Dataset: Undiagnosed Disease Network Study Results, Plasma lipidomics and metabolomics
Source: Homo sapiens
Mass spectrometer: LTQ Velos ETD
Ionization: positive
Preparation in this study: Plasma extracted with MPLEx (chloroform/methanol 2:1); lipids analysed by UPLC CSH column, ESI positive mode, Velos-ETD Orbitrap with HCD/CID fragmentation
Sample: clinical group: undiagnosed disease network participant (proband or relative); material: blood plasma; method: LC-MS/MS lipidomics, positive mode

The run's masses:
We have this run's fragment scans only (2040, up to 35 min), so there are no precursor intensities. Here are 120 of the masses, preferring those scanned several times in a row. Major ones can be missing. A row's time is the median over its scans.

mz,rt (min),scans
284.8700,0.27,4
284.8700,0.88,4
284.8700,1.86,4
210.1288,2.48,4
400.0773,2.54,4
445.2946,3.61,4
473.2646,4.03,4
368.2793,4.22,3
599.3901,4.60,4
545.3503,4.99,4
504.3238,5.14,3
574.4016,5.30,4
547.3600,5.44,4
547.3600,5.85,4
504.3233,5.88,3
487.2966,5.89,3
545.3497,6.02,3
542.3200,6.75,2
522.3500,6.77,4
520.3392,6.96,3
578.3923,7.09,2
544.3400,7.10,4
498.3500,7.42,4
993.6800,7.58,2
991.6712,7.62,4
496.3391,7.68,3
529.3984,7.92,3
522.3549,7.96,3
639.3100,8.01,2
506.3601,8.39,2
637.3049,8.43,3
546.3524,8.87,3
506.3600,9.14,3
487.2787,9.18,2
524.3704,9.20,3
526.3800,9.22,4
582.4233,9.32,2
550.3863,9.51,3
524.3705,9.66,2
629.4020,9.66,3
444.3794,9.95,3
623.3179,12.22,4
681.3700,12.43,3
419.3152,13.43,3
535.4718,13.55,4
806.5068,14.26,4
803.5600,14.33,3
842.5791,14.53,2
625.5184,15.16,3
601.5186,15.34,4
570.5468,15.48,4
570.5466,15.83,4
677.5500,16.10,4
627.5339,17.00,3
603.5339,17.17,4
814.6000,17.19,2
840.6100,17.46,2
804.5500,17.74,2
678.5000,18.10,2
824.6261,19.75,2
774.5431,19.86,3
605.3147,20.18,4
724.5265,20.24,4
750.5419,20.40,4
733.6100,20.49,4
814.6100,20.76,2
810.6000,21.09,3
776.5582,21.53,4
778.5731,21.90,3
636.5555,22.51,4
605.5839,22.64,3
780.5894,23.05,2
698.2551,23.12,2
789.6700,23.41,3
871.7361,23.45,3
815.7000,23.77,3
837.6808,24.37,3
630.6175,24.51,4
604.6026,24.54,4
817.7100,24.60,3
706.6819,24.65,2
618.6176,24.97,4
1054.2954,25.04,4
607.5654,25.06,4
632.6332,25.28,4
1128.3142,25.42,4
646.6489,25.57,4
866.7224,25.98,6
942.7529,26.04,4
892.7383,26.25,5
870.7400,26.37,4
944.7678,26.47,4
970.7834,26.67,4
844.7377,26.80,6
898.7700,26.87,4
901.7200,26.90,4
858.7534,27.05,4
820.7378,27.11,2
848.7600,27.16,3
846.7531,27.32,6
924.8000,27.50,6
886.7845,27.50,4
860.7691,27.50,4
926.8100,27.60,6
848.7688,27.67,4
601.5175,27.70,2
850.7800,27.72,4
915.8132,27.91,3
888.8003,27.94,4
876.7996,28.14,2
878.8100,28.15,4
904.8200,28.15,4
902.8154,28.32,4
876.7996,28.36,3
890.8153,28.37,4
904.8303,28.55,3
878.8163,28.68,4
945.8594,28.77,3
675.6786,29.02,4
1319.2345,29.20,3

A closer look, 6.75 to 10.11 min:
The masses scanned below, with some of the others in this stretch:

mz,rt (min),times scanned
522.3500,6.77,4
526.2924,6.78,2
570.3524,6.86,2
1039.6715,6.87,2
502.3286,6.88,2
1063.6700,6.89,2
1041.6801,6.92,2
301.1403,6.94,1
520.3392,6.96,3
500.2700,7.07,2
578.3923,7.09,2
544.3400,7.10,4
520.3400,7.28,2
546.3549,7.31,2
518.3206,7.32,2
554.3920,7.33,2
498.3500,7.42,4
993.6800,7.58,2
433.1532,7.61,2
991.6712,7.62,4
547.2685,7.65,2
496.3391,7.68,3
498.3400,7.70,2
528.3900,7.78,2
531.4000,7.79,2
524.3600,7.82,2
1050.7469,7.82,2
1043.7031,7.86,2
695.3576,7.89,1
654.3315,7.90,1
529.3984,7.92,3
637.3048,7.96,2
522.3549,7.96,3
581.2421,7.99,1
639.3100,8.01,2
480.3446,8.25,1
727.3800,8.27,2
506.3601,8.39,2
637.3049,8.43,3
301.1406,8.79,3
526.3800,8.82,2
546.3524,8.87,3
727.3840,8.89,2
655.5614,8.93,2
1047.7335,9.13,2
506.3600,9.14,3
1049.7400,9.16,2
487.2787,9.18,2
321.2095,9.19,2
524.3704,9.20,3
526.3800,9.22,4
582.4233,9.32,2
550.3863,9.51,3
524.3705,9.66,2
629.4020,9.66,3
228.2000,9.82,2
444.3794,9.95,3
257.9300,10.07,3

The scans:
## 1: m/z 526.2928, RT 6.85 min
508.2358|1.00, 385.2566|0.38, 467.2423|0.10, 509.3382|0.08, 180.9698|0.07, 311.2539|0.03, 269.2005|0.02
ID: Ion formula probably C27H45NO7P+. This scan alone may not settle the call. Some main peaks are unassigned, so the spectrum may be mixed.

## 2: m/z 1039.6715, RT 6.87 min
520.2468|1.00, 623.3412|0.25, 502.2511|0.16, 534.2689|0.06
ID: Ion formula probably C52H101N2O14P2+. This scan alone may not settle the call. Some main peaks are unassigned, so the spectrum may be mixed.

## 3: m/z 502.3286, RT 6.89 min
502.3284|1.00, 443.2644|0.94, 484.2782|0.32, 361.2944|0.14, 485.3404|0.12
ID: Ion formula probably C26H49NO6P+. This scan alone may not settle the call. Some main peaks are unassigned, so the spectrum may be mixed.

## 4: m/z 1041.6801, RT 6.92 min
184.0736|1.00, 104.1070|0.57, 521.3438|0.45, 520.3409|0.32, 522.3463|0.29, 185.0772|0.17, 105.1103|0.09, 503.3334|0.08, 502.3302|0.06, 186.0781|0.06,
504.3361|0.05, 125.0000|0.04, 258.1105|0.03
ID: Ion formula probably C52H101N2O14P2+. The selected precursor is its M+2 isotope peak.

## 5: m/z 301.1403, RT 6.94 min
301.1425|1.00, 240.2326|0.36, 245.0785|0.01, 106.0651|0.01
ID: Ion formula C16H22NaO4+; adduct and structure open. Another ion of the same compound would help confirm this.

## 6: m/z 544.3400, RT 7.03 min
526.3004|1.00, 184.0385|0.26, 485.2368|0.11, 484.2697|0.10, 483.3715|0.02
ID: Ion formula C28H51NO7P+; adduct and structure open. This scan alone may not settle the call.

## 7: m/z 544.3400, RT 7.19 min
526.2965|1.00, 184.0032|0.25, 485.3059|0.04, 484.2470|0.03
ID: Ion formula C28H51NO7P+; adduct and structure open. This scan alone may not settle the call. Some main peaks are unassigned, so the spectrum may be mixed.

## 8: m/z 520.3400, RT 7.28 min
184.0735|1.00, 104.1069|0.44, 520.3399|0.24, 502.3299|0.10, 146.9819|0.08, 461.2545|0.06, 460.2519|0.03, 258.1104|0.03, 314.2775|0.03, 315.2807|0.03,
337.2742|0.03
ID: A weak lead: LPC 18:2, C26H50NO7P, [M+H]+.
Peaks: 104.1069 C5H14NO+; 184.0735 C5H15NO4P+; 502.3299 C26H49NO6P+; 520.3399 precursor

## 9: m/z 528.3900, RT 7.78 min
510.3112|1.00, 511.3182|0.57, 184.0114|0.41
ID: Ion formula probably C29H54NO7+. This scan alone may not settle the call. Some main peaks are unassigned, so the spectrum may be mixed.

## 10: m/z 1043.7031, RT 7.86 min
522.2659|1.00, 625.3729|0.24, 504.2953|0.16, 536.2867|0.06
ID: Ion formula C52H105N2O14P2+; adduct and structure open. This scan alone may not settle the call. Some main peaks are unassigned, so the spectrum may be mixed.

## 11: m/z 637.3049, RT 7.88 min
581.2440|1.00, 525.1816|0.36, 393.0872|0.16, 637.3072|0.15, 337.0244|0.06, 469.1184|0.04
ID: Ion formula probably C33H51O8P2+. Another ion of the same compound would help confirm this.
Peaks: 337.0244 C11H15O8P2+; 393.0872 C15H23O8P2+; 525.1816 C25H35O8P2+; 581.2440 C29H43O8P2+; 637.3072 precursor

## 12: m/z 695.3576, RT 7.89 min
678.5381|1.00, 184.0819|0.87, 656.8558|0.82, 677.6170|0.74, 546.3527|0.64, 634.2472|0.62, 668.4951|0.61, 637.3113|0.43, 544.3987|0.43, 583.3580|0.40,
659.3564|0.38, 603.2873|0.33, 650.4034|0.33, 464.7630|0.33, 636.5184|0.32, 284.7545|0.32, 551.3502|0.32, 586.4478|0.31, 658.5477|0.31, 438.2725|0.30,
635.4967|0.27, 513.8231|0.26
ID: Ion formula probably C35H57N2O8P2+. Another ion of the same compound would help confirm this.

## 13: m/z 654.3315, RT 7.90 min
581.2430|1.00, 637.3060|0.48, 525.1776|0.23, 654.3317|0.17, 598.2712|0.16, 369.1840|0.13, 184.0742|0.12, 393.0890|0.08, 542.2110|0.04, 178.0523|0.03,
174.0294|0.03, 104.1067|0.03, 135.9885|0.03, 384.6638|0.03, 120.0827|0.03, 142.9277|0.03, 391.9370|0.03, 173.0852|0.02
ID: Ion formula probably C33H54NO8P2+.
Peaks: 184.0742 C5H15NO4P+; 581.2430 C29H43O8P2+; 598.2712 C29H46NO8P2+; 637.3060 C33H51O8P2+; 654.3317 precursor
Candidates for C33H50O8P2 [M+NH4]+, with the chance of each: CC(C)(C)c1ccc(OP2(=O)OCC3(CO2)COP(=O)(Oc2ccc(C(C)(C)C)cc2C(C)(C)C)OC3)c(C(C)(C)C)c1, p=0.33; none of these, p=0.67

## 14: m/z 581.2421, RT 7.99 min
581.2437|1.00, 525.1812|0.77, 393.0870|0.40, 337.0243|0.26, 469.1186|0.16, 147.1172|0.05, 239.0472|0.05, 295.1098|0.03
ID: Losses from the precursor: C4H8 to 525.1812. By mass alone: 147.1172 C11H15+. Ranked ion formulas (unconfirmed): C29H43O8P2+ 0.30. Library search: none.

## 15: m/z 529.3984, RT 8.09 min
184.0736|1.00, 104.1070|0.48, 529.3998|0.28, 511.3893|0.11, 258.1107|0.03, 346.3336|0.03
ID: Losses from the precursor: H2O to 511.3893. Ranked ion formulas (unconfirmed): C32H53N2O4+ 0.79. The first would be C32H52N2O4 as [M+H]+. Assuming C32H53N2O4+: peaks explained: 511.3893 C32H51N2O3+, 104.1070 C5H14NO+. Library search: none.

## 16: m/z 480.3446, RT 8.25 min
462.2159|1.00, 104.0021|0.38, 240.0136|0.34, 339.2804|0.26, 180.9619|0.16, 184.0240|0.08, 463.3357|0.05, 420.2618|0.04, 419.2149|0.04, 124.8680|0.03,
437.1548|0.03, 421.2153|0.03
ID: Ion formula C24H51NO6P+; adduct and structure open. This scan alone may not settle the call.

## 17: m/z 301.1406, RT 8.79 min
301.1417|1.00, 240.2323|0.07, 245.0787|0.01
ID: Ion formula C16H22NaO4+; adduct and structure open. Another ion of the same compound would help confirm this.

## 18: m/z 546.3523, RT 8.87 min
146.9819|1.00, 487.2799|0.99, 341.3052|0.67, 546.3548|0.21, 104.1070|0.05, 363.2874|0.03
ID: Probably LPC 18:0, C26H54NO7P, as [M+Na]+.
Peaks: 104.1070 C5H14NO+; 146.9819 C2H5NaO4P+; 341.3052 C21H41O3+; 487.2799 C23H45NaO7P+; 546.3548 precursor

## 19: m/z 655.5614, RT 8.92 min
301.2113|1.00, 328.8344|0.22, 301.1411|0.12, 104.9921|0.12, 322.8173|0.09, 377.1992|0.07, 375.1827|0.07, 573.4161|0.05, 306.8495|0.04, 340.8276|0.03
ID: Ion formula probably C38H75N2O6+. This scan alone may not settle the call.

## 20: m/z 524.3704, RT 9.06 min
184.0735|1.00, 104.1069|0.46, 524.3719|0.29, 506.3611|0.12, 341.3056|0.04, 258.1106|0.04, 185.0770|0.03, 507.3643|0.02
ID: Lipid: LPC 18:0 (C26H54NO7P, [M+H]+).
Peaks: 104.1069 C5H14NO+; 184.0735 C5H15NO4P+; 506.3611 C26H53NO6P+; 524.3719 precursor

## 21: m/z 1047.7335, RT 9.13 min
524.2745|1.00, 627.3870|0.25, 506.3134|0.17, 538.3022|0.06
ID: Elutes with scan 20, and the two masses fit one molecule, C26H54NO7P, as [M+H]+ there and [2M+H]+ here. The ion is then C52H109N2O14P2+.

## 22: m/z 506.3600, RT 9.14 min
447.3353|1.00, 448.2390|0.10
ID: Ion formula probably C26H53NO6P+.

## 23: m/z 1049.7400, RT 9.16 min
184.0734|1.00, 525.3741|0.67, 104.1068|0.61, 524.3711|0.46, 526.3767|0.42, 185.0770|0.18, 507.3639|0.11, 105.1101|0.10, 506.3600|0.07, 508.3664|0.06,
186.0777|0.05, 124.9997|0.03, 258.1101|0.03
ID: Ion formula C52H109N2O14P2+; adduct and structure open. The selected precursor is its M+2 isotope peak.

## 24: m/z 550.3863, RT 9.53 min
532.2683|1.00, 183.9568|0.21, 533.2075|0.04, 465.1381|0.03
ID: Ion formula probably C28H57NO7P+. Some main peaks are unassigned, so the spectrum may be mixed.

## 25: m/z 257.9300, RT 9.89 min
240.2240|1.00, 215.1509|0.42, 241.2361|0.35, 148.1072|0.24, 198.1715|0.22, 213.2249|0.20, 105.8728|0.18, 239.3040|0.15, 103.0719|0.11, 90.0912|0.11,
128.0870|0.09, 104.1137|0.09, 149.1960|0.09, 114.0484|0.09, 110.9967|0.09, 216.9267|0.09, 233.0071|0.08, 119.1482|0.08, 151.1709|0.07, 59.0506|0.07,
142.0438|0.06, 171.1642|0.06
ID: No formula scored well. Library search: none.

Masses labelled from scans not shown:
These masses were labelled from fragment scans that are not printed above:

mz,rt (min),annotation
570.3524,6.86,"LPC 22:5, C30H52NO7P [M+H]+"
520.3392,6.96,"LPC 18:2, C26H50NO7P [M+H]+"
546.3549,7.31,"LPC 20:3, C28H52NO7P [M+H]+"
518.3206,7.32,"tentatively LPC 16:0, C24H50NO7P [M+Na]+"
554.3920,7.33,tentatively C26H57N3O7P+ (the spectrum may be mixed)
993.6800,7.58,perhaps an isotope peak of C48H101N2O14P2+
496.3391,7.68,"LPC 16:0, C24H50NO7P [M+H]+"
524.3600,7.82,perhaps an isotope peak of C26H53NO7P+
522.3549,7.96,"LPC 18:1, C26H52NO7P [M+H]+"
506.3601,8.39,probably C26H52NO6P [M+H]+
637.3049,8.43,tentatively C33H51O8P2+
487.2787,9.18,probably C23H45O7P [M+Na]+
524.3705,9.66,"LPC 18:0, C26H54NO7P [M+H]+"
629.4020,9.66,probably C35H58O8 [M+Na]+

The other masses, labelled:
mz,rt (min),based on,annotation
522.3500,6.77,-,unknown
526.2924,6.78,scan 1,tentatively C27H45NO7P+ (the spectrum may be mixed)
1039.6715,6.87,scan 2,tentatively C52H101N2O14P2+ (the spectrum may be mixed)
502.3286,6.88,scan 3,tentatively C26H49NO6P+ (the spectrum may be mixed)
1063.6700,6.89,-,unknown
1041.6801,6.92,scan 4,perhaps an isotope peak of C52H101N2O14P2+
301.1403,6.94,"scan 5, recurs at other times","probably C16H22NaO4+ (perhaps background, or a peak's tail)"
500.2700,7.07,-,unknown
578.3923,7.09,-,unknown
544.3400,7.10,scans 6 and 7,probably C28H51NO7P+
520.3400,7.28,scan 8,"tentatively LPC 18:2, C26H50NO7P [M+H]+"
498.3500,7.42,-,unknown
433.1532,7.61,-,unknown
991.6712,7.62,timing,probably [2M+H]+ of the molecule that gives 496.3391 (LPC 16:0)
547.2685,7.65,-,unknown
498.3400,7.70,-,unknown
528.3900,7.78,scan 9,tentatively C29H54NO7+ (the spectrum may be mixed)
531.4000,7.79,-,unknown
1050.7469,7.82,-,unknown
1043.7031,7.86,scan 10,probably C52H105N2O14P2+ (the spectrum may be mixed)
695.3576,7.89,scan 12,tentatively C35H57N2O8P2+
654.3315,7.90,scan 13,tentatively C33H54NO8P2+
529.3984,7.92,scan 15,unknown
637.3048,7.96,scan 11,tentatively C33H51O8P2+
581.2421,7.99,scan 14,unknown
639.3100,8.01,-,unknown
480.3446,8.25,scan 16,probably C24H51NO6P+
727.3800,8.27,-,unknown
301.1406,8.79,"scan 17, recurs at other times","probably C16H22NaO4+ (perhaps background, or a peak's tail)"
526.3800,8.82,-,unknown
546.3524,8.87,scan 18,"likely LPC 18:0, C26H54NO7P [M+Na]+"
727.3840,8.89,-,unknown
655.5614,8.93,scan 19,tentatively C38H75N2O6+
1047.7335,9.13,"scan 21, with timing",probably [2M+H]+ of the molecule that gives 524.3704 (LPC 18:0)
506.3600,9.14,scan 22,tentatively C26H53NO6P+
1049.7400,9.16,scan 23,perhaps an isotope peak of C52H109N2O14P2+
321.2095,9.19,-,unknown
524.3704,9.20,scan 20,"LPC 18:0, C26H54NO7P [M+H]+"
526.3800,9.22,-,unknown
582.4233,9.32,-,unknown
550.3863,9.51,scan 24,tentatively C28H57NO7P+ (the spectrum may be mixed)
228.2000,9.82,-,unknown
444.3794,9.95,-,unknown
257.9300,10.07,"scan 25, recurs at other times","unknown (perhaps background, or a peak's tail)"

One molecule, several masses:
- At 7.68 min, 2 masses probably come from one molecule, LPC 16:0 (C24H50NO7P): 496.3391 [M+H]+ and 991.6712 [2M+H]+.
- At 9.20 min, 2 masses probably come from one molecule, LPC 18:0 (C26H54NO7P): 524.3704 [M+H]+ and 1047.7335 [2M+H]+.